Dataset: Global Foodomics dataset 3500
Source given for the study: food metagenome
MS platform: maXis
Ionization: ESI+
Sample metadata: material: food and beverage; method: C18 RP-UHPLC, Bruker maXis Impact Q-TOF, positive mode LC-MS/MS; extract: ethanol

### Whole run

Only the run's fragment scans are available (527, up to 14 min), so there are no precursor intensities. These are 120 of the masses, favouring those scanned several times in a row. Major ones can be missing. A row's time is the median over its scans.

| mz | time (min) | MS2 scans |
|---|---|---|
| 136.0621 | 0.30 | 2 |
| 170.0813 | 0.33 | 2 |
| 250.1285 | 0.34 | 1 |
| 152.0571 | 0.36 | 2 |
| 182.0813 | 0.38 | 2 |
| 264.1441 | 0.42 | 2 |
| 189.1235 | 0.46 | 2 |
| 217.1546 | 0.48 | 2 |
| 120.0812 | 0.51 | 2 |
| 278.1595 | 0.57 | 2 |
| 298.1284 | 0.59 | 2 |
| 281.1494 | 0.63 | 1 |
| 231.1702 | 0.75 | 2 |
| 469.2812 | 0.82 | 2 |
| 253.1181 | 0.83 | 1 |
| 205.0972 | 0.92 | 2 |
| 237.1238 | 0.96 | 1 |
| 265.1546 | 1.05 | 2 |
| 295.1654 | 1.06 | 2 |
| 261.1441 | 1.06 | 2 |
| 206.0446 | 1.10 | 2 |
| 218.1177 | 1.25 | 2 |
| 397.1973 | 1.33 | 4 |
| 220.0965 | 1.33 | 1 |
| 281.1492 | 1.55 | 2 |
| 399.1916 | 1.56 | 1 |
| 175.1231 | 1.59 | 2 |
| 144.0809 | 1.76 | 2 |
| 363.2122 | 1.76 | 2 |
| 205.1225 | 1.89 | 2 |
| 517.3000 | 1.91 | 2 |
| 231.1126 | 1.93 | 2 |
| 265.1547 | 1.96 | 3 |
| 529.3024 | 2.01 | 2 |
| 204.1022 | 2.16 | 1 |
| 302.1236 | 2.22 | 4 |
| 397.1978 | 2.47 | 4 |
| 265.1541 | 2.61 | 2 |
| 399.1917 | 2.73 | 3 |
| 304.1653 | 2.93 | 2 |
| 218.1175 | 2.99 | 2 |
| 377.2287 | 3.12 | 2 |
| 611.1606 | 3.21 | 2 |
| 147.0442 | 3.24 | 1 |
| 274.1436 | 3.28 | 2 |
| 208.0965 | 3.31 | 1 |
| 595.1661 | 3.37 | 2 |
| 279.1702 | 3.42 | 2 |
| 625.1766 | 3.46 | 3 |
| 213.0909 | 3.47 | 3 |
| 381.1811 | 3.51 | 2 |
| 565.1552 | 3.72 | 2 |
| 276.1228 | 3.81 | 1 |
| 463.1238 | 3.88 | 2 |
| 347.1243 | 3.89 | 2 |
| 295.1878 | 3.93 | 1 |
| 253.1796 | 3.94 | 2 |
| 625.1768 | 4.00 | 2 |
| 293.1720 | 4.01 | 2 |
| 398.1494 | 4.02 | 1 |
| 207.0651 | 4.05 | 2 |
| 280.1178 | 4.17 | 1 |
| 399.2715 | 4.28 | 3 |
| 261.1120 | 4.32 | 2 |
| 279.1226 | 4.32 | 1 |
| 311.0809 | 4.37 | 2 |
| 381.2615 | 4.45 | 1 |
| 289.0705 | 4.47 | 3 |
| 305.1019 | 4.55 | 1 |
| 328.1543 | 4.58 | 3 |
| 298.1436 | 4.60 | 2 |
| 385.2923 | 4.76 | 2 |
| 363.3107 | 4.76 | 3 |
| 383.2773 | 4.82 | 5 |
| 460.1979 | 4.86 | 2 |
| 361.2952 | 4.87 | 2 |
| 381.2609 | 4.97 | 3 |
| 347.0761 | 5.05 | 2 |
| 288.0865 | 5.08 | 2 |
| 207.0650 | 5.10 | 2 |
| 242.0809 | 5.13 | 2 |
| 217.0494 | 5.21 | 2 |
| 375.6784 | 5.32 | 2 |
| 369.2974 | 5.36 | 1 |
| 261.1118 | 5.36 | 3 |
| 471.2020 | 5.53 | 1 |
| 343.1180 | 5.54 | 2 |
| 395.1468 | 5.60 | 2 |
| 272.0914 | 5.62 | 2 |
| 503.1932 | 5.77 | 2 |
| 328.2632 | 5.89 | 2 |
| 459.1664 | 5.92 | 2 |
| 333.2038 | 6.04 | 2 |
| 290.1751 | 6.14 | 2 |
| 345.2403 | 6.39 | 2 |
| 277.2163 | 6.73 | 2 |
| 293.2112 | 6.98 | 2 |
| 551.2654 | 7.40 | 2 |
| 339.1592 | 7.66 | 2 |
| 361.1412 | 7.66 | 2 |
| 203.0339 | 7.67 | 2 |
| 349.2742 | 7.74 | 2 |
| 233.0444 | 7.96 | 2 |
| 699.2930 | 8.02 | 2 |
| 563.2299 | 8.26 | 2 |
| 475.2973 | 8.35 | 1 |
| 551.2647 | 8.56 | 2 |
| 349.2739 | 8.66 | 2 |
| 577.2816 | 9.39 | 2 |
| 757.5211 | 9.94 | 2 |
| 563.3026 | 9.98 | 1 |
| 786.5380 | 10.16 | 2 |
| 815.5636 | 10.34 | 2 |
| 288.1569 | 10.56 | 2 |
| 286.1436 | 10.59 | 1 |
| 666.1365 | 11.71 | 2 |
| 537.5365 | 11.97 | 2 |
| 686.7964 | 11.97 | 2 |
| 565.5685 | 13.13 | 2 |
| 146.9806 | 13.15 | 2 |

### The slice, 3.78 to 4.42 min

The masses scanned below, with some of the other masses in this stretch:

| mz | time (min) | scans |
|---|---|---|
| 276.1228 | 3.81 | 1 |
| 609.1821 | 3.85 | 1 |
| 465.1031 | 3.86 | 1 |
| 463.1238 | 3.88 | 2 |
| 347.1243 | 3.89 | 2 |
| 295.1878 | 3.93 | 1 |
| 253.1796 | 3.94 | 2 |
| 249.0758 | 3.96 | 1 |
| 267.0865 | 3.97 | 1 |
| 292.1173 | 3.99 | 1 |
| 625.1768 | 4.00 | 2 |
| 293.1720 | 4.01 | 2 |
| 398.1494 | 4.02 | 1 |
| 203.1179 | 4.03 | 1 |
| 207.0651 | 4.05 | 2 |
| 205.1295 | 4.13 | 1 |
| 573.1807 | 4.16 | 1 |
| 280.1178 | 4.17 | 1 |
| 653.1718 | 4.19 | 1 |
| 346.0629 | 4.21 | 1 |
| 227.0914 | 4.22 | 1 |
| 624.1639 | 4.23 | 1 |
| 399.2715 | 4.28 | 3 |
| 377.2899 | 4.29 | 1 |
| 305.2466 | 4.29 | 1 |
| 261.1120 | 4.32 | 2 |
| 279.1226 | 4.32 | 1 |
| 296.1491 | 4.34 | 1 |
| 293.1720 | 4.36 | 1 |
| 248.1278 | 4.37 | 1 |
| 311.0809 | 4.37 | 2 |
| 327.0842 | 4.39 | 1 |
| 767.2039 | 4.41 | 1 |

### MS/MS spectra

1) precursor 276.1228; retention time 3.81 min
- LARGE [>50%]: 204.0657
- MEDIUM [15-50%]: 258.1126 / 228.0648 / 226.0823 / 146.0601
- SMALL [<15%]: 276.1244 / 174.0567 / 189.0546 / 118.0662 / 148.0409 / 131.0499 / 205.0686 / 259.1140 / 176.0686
Best ion formula, uncertain: C15H18NO4+. This spectrum alone may not be enough to confirm it. Confidence 0.68.
Annotated peaks:
  118.0662 = C8H8N+
  131.0499 = C9H7O+
  146.0601 = C9H8NO+
  189.0546 = C11H9O3+ (C4H9NO lost)
  204.0657 = C11H10NO3+ (C4H8O lost)
  258.1126 = C15H16NO3+ (H2O lost)
  276.1244 = precursor

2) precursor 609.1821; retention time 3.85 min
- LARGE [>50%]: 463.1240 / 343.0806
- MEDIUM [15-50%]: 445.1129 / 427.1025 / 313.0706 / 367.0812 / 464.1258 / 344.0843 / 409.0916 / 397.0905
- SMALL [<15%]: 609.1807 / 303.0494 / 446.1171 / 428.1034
Tentatively Diosmetin 8-C-(2''-rhamnosylglucoside), COc1ccc(-c2cc(=O)c3c(O)cc(O)c(C4OC(CO)C(O)C(O)C4OC4OC(C)C(O)C(O)C4O)c3o2)cc1O or a related isomer (C28H32O15, [M+H]+). Confidence 0.52. Likely class: Flavonoids.
Annotated peaks:
  303.0494 = C15H11O7+
  313.0706 = C17H13O6+
  343.0806 = C18H15O7+
  367.0812 = C20H15O7+
  427.1025 = C22H19O9+
  445.1129 = C22H21O10+
  463.1240 = C22H23O11+
  609.1807 = precursor

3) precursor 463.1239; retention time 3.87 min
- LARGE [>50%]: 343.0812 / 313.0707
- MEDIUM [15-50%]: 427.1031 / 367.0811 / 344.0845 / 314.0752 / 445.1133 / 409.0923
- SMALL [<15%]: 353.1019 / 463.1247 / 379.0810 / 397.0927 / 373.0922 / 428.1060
Ion formula C22H23O11+; adduct and structure open. Confidence 1.00. Likely class: Flavonoids.
Annotated peaks:
  313.0707 = C17H13O6+
  343.0812 = C18H15O7+
  353.1019 = C20H17O6+
  367.0811 = C20H15O7+
  373.0922 = C19H17O8+ (C3H6O3 lost)
  379.0810 = C21H15O7+
  397.0927 = C21H17O8+
  409.0923 = C22H17O8+ (3 H2O lost)
  427.1031 = C22H19O9+ (2 H2O lost)
  445.1133 = C22H21O10+ (H2O lost)
  463.1247 = precursor

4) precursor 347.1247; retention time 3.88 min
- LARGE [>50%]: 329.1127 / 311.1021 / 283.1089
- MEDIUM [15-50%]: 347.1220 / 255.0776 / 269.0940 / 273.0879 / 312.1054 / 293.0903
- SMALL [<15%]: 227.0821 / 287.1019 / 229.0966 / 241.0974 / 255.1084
C17H19N2O6+; most likely C17H18N2O6 as [M+H]+. No structure assigned. Confidence 0.92.
Annotated peaks:
  227.0821 = C13H11N2O2+
  229.0966 = C13H13N2O2+
  241.0974 = C14H13N2O2+
  255.0776 = C14H11N2O3+ (C3H8O3 lost)
  273.0879 = C14H13N2O4+ (C3H6O2 lost)
  283.1089 = C16H15N2O3+ (CH2O2 + H2O lost)
  293.0903 = C14H15NO6+•
  311.1021 = C17H15N2O4+ (2 H2O lost)
  329.1127 = C17H17N2O5+ (H2O lost)
  347.1220 = precursor

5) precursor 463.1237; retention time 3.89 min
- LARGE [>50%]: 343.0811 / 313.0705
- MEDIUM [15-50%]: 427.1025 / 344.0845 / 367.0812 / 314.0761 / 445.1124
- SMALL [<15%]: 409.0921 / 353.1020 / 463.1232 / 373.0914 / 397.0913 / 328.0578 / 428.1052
Ion formula C22H23O11+; adduct and structure open. Confidence 1.00. Likely class: Flavonoids.
Annotated peaks:
  313.0705 = C17H13O6+
  343.0811 = C18H15O7+
  353.1020 = C20H17O6+
  367.0812 = C20H15O7+
  373.0914 = C19H17O8+ (C3H6O3 lost)
  397.0913 = C21H17O8+
  409.0921 = C22H17O8+ (3 H2O lost)
  427.1025 = C22H19O9+ (2 H2O lost)
  445.1124 = C22H21O10+ (H2O lost)
  463.1232 = precursor

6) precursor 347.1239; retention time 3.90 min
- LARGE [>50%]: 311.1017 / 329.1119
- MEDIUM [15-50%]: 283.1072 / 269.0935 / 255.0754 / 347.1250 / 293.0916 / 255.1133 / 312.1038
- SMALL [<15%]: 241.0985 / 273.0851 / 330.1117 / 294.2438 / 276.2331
Ion formula C17H19N2O6+; adduct and structure open. A better scan would help confirm this.

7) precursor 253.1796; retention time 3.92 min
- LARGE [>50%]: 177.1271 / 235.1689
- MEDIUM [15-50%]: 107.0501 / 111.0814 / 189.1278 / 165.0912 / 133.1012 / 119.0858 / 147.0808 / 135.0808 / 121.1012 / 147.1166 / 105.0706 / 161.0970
C15H25O3+; most likely C15H24O3 as [M+H]+. No structure assigned. Confidence 0.99.
Annotated peaks:
  105.0706 = C8H9+
  107.0501 = C7H7O+
  111.0814 = C7H11O+
  119.0858 = C9H11+
  121.1012 = C9H13+
  133.1012 = C10H13+
  135.0808 = C9H11O+
  147.1166 = C11H15+
  165.0912 = C10H13O2+ (C5H12O lost)
  177.1271 = C12H17O+ (C3H8O2 lost)
  189.1278 = C13H17O+
  235.1689 = C15H23O2+ (H2O lost)

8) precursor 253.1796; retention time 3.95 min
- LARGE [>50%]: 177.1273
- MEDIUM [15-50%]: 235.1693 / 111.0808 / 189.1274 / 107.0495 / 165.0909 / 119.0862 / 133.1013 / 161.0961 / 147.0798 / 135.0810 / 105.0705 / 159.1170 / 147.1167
C15H25O3+; most likely C15H24O3 as [M+H]+. No structure assigned. Confidence 0.99.
Annotated peaks:
  105.0705 = C8H9+
  107.0495 = C7H7O+
  111.0808 = C7H11O+
  119.0862 = C9H11+
  133.1013 = C10H13+
  135.0810 = C9H11O+
  147.1167 = C11H15+
  159.1170 = C12H15+
  165.0909 = C10H13O2+ (C5H12O lost)
  177.1273 = C12H17O+ (C3H8O2 lost)
  189.1274 = C13H17O+
  235.1693 = C15H23O2+ (H2O lost)

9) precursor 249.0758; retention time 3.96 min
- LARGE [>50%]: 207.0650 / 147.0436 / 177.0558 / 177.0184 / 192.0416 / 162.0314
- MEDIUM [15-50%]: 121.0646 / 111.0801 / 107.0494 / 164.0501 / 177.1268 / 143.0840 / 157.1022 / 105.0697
Ion formula C13H13O5+; adduct and structure open. Confidence 0.98.
Annotated peaks:
  105.0697 = C8H9+
  107.0494 = C7H7O+
  121.0646 = C8H9O+
  147.0436 = C9H7O2+
  162.0314 = C9H6O3+•
  177.0184 = C9H5O4+ (C4H8O lost)
  177.0558 = C10H9O3+ (C3H4O2 lost)
  192.0416 = C10H8O4+•
  207.0650 = C11H11O4+ (C2H2O lost)

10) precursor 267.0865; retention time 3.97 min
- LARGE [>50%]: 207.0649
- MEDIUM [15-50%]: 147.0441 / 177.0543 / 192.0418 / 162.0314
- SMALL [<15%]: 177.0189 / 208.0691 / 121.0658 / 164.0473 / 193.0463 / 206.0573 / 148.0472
C13H15O6+; most likely C13H14O6 as [M+H]+. No structure assigned. Confidence 0.95. Likely class: Benzofurans.
Annotated peaks:
  121.0658 = C8H9O+
  147.0441 = C9H7O2+
  162.0314 = C9H6O3+•
  177.0189 = C9H5O4+ (C4H10O2 lost)
  177.0543 = C10H9O3+ (C3H6O3 lost)
  192.0418 = C10H8O4+•
  207.0649 = C11H11O4+ (C2H4O2 lost)

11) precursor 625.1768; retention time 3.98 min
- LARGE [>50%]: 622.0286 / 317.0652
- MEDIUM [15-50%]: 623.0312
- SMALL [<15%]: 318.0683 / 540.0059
Ion formula C28H33O16+; adduct and structure open. Much of the strong signal is not assigned to this ion.

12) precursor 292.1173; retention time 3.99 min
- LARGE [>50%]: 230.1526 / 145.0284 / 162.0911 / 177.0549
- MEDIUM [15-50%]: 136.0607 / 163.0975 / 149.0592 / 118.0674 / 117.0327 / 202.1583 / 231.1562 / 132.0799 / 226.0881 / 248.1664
Best ion formula, uncertain: C15H18NO5+. A better scan would help confirm this. Confidence 0.62.
Annotated peaks:
  136.0607 = C4H10NO4+
  145.0284 = C9H5O2+
  149.0592 = C9H9O2+
  162.0911 = C10H12NO+
  177.0549 = C10H9O3+

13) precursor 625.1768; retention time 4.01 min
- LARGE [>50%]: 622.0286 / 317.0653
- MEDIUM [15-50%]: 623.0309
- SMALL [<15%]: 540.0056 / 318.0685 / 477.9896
Ion formula C28H33O16+; adduct and structure open. Much of the strong signal is not assigned to this ion.

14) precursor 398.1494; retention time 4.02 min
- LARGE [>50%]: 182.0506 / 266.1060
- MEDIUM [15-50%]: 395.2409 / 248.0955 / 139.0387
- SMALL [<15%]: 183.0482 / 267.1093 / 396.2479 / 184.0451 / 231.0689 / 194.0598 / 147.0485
[M+H]+ of C16H23N5O5S; best candidate, uncertain: 2-Methylthioribosyl-trans-zeatin, CSc1nc(NCC=C(C)CO)c2ncn(C3OC(CO)C(O)C3O)c2n1. Confidence 0.67.
Annotated peaks:
  139.0387 = C7H7O3+
  147.0485 = C6H11O2S+
  182.0506 = C6H8N5S+
  183.0482 = C9H11O2S+
  231.0689 = C10H15O4S+
  248.0955 = C10H18NO4S+
  266.1060 = C10H20NO5S+
Candidates for C16H23N5O5S [M+H]+, with the chance of each:
  0.67 2-Methylthioribosyl-trans-zeatin, CSc1nc(NCC=C(C)CO)c2ncn(C3OC(CO)C(O)C3O)c2n1
  0.33 none of these

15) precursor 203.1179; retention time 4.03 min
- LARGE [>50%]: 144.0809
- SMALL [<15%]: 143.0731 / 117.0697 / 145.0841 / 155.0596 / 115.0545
C12H14N2O, seen as [M+H]+. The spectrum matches N-Acetyltryptamine, CC(=O)NCCc1c[nH]c2ccccc12 (MSI level 2). Compound class: Organoheterocyclic compounds > Indoles and derivatives.
Annotated peaks:
  115.0545 = C9H7+ (C3H8N2O lost)
  117.0697 = C9H9+ (C3H6N2O lost)
  143.0731 = C10H9N+•
  144.0809 = C10H10N+ (C2H5NO lost)
  155.0596 = C10H7N2+

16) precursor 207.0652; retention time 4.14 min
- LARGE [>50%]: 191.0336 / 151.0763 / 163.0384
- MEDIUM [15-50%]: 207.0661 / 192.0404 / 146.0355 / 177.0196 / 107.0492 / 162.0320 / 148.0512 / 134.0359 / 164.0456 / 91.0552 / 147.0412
Ion formula C11H11O4+; adduct and structure open. Confidence 0.98. Likely class: Cinnamic acids and derivatives. A better scan would help confirm this.
Annotated peaks:
  91.0552 = C7H7+
  107.0492 = C7H7O+
  134.0359 = C8H6O2+•
  146.0355 = C9H6O2+•
  148.0512 = C9H8O2+•
  151.0763 = C9H11O2+ (C2O2 lost)
  162.0320 = C9H6O3+•
  163.0384 = C9H7O3+ (C2H4O lost)
  191.0336 = C10H7O4+ (CH4 lost)
  207.0661 = precursor

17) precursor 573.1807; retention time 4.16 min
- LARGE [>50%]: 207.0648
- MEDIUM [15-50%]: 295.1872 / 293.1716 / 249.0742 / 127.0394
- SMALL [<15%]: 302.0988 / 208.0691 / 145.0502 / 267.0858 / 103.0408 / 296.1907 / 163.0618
Ion formula C25H33O15+; adduct and structure open. Confidence 0.94.
Annotated peaks:
  127.0394 = C6H7O3+
  145.0502 = C6H9O4+
  207.0648 = C11H11O4+
  267.0858 = C13H15O6+

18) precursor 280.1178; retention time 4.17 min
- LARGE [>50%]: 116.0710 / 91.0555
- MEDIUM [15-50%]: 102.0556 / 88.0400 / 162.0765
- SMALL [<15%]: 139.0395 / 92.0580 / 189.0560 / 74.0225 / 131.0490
Tentatively 4-ethoxy-4-oxo-2-[(2-phenylacetyl)amino]butanoic acid, CCOC(=O)CC(NC(=O)Cc1ccccc1)C(=O)O or a related isomer (C14H17NO5, [M+H]+). Confidence 0.51. Likely class: Carboxylic acids and derivatives.
Annotated peaks:
  88.0400 = C3H6NO2+
  102.0556 = C4H8NO2+
  116.0710 = C5H10NO2+
  131.0490 = C9H7O+
  139.0395 = C7H7O3+
  162.0765 = C6H12NO4+
Candidates for C14H17NO5 [M+H]+, with the chance of each:
  0.28 4-ethoxy-4-oxo-2-[(2-phenylacetyl)amino]butanoic acid, CCOC(=O)CC(NC(=O)Cc1ccccc1)C(=O)O
  0.72 none of these

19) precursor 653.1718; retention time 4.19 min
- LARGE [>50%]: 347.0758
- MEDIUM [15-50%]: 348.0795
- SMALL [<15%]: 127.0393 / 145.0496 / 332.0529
Ion formula C29H33O17+; adduct and structure open. Confidence 1.00.
Annotated peaks:
  127.0393 = C6H7O3+
  145.0496 = C6H9O4+
  347.0758 = C17H15O8+

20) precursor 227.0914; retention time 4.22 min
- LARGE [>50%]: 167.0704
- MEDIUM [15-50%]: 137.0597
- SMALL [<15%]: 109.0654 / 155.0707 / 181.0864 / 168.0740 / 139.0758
C11H15O5+; most likely C11H14O5 as [M+H]+. No structure assigned. Confidence 0.89.
Annotated peaks:
  109.0654 = C7H9O+
  137.0597 = C8H9O2+ (C3H6O3 lost)
  139.0758 = C8H11O2+ (C3H4O3 lost)
  155.0707 = C8H11O3+ (C3H4O2 lost)
  167.0704 = C9H11O3+ (C2H4O2 lost)
  181.0864 = C10H13O3+ (CH2O2 lost)

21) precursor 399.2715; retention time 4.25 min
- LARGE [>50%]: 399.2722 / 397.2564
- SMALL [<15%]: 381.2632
Best ion formula, uncertain: C20H40NaO6+. A better scan would help confirm this.

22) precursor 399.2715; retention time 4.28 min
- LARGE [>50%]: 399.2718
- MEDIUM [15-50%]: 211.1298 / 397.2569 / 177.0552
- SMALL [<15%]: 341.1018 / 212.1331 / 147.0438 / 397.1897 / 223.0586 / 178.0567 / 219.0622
Best ion formula, uncertain: C20H40NaO6+.

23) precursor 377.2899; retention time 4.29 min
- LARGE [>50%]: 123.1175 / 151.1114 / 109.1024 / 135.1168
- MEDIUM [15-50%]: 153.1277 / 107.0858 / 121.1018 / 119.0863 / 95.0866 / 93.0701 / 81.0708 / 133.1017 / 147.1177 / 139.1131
Best ion formula, uncertain: C20H41O6+. Confidence 0.54.
Annotated peaks:
  81.0708 = C6H9+
  93.0701 = C7H9+
  95.0866 = C7H11+
  107.0858 = C8H11+
  119.0863 = C9H11+
  121.1018 = C9H13+
  123.1175 = C9H15+
  133.1017 = C10H13+
  135.1168 = C10H15+
  147.1177 = C11H15+
  151.1114 = C10H15O+
  153.1277 = C10H17O+

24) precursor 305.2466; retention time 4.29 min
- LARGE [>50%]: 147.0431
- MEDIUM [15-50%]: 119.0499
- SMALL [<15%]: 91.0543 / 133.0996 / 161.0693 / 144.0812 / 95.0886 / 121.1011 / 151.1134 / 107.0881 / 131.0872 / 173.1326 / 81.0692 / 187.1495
Fragments with one fitting formula: 173.1326 C13H17+, 121.1011 C9H13+, 91.0543 C7H7+.

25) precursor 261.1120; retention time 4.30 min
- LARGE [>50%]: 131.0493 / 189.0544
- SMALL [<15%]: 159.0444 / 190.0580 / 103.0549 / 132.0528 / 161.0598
C15H17O4+; most likely C15H16O4 as [M+H]+. No structure assigned. Confidence 0.74. Likely class: Coumarins and derivatives.
Annotated peaks:
  103.0549 = C8H7+
  131.0493 = C9H7O+
  159.0444 = C10H7O2+
  161.0598 = C10H9O2+
  189.0544 = C11H9O3+ (C4H8O lost)
Candidates, with the chance of each:
  0.13 Meranzin, COc1ccc2ccc(=O)oc2c1CC(O)C(C)(C)O as [M+H-H2O]+
  0.09 Isomeranzin, COc1ccc2ccc(=O)oc2c1CC(=O)C(C)C as [M+H]+
  0.08 Meranzin, COc1ccc2ccc(=O)oc2c1CC1OC1(C)C as [M+H]+
  0.70 none of these

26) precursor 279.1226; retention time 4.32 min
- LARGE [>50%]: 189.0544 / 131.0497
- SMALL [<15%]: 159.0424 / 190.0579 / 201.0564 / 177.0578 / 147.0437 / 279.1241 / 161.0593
[M+H]+, C15H18O5, c12ccc(OC)c(CC(O)C(C)(C)O)c1oc(=O)cc2, Meranzin [level 2] Regioisomers cannot be ruled out by MS2. Compound class: Coumarins and derivatives.
Annotated peaks:
  131.0497 = C9H7O+
  161.0593 = C10H9O2+
  189.0544 = C11H9O3+ (C4H10O2 lost)
  279.1241 = precursor

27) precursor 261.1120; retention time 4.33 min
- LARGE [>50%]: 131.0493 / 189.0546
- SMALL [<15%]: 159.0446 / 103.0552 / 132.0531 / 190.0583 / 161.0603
C15H17O4+; most likely C15H16O4 as [M+H]+. No structure assigned. Confidence 0.74. Likely class: Coumarins and derivatives.
Annotated peaks:
  103.0552 = C8H7+
  131.0493 = C9H7O+
  159.0446 = C10H7O2+
  161.0603 = C10H9O2+
  189.0546 = C11H9O3+ (C4H8O lost)
Candidates, with the chance of each:
  0.13 Meranzin, COc1ccc2ccc(=O)oc2c1CC(O)C(C)(C)O as [M+H-H2O]+
  0.09 Isomeranzin, COc1ccc2ccc(=O)oc2c1CC(=O)C(C)C as [M+H]+
  0.08 Meranzin, COc1ccc2ccc(=O)oc2c1CC1OC1(C)C as [M+H]+
  0.70 none of these

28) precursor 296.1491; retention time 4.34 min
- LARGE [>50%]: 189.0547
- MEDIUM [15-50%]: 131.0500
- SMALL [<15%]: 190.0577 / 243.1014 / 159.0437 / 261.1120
Comes out with scan 26, and together they fit one molecule, C15H18O5, as [M+H]+ there and [M+NH4]+ here. That would make the ion C15H22NO5+.

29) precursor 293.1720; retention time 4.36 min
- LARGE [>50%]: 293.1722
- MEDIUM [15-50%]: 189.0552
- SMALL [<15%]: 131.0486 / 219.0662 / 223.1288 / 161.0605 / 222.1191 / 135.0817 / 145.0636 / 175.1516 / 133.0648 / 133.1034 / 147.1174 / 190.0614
Best ion formula, uncertain: C15H26NaO4+. A better scan would help confirm this.

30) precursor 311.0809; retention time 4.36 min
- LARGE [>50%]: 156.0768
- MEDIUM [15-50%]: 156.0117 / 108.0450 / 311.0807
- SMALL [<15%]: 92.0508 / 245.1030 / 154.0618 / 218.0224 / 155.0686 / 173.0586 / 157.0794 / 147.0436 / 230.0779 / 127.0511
Likely Sulfadimethoxine, COc1cc(NS(=O)(=O)c2ccc(N)cc2)nc(OC)n1 (C12H14N4O4S, [M+H]+). Confidence 0.79. Likely class: Benzene and substituted derivatives.
Annotated peaks:
  108.0450 = C6H6NO+
  127.0511 = C5H7N2O2+
  147.0436 = C9H7O2+
  154.0618 = C6H8N3O2+
  156.0117 = C6H6NO2S+
  156.0768 = C6H10N3O2+
  218.0224 = C6H8N3O4S+ (C6H7N lost)
  245.1030 = C12H13N4O2+ (H2O2S lost)
  311.0807 = precursor
Candidates for C12H14N4O4S [M+H]+, with the chance of each:
  0.79 Sulfadimethoxine, COc1cc(NS(=O)(=O)c2ccc(N)cc2)nc(OC)n1
  0.09 sulphamoprine, COc1cc(OC)nc(NS(=O)(=O)c2ccc(N)cc2)n1
  0.05 Sulfadoxine, COc1ncnc(NS(=O)(=O)c2ccc(N)cc2)c1OC
  0.07 none of these

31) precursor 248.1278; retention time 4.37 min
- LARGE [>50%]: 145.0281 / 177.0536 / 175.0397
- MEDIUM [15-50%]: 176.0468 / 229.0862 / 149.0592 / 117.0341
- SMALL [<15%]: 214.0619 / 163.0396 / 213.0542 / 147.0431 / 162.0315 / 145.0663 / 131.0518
No confident match or formula.

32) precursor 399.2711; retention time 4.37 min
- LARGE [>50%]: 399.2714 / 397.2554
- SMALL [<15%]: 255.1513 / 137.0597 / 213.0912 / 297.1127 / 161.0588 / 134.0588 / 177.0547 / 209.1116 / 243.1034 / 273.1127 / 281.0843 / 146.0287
Best ion formula, uncertain: C20H40NaO6+. A better scan would help confirm this.

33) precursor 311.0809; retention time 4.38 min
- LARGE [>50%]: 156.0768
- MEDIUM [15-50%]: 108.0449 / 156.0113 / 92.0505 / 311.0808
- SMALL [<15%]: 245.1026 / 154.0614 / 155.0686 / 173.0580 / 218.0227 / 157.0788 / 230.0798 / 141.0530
Likely Sulfadimethoxine, COc1cc(NS(=O)(=O)c2ccc(N)cc2)nc(OC)n1 (C12H14N4O4S, [M+H]+). Confidence 0.79. Likely class: Benzene and substituted derivatives.
Annotated peaks:
  92.0505 = C6H6N+
  108.0449 = C6H6NO+
  154.0614 = C6H8N3O2+
  156.0113 = C6H6NO2S+
  156.0768 = C6H10N3O2+
  218.0227 = C6H8N3O4S+ (C6H7N lost)
  311.0808 = precursor
Candidates for C12H14N4O4S [M+H]+, with the chance of each:
  0.79 Sulfadimethoxine, COc1cc(NS(=O)(=O)c2ccc(N)cc2)nc(OC)n1
  0.09 sulphamoprine, COc1cc(OC)nc(NS(=O)(=O)c2ccc(N)cc2)n1
  0.05 Sulfadoxine, COc1ncnc(NS(=O)(=O)c2ccc(N)cc2)c1OC
  0.07 none of these

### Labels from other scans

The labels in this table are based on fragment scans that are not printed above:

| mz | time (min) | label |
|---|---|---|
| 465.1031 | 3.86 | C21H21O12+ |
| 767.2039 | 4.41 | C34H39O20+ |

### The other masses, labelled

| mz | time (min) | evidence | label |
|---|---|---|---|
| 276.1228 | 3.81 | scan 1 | tentatively C15H18NO4+ |
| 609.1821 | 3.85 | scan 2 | tentatively Diosmetin 8-C-(2''-rhamnosylglucoside) or an isomer, C28H32O15 [M+H]+ |
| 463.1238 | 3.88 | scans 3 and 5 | C22H23O11+ |
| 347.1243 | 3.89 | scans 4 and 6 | probably C17H18N2O6 [M+H]+ |
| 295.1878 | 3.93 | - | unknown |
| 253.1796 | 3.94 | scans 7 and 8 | probably C15H24O3 [M+H]+ |
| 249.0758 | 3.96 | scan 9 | C13H13O5+ |
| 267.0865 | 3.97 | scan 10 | probably C13H14O6 [M+H]+ |
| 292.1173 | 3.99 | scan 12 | tentatively C15H18NO5+ |
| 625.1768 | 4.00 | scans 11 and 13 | probably C28H33O16+ (the spectrum may be mixed) |
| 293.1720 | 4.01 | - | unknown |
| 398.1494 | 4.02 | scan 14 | tentatively 2-Methylthioribosyl-trans-zeatin, C16H23N5O5S [M+H]+ |
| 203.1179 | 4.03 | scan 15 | putatively N-Acetyltryptamine, C12H14N2O [M+H]+ |
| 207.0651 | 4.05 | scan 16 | probably C11H11O4+ |
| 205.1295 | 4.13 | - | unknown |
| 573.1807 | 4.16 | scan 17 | C25H33O15+ |
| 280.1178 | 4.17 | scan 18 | tentatively 4-ethoxy-4-oxo-2-[(2-phenylacetyl)amino]butanoic acid or an isomer, C14H17NO5 [M+H]+ |
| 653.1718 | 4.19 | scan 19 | C29H33O17+ |
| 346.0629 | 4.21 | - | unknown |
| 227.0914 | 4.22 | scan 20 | probably C11H14O5 [M+H]+ |
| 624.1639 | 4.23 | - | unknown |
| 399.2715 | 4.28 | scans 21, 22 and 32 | tentatively C20H40NaO6+ |
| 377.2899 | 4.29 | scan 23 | tentatively C20H41O6+ |
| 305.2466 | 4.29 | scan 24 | unknown |
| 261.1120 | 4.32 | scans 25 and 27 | probably C15H16O4 [M+H]+ |
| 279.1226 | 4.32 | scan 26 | putatively Meranzin, C15H18O5 [M+H]+ |
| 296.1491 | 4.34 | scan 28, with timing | probably [M+NH4]+ of the molecule that gives 279.1226 (putatively Meranzin) |
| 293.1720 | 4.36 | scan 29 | tentatively C15H26NaO4+ |
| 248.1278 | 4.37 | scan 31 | unknown |
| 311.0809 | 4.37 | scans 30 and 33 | likely Sulfadimethoxine, C12H14N4O4S [M+H]+, often an added standard |
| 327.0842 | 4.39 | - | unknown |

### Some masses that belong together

- At 4.32 min, 2 masses probably come from one molecule, putatively Meranzin (C15H18O5): 279.1226 [M+H]+ and 296.1491 [M+NH4]+.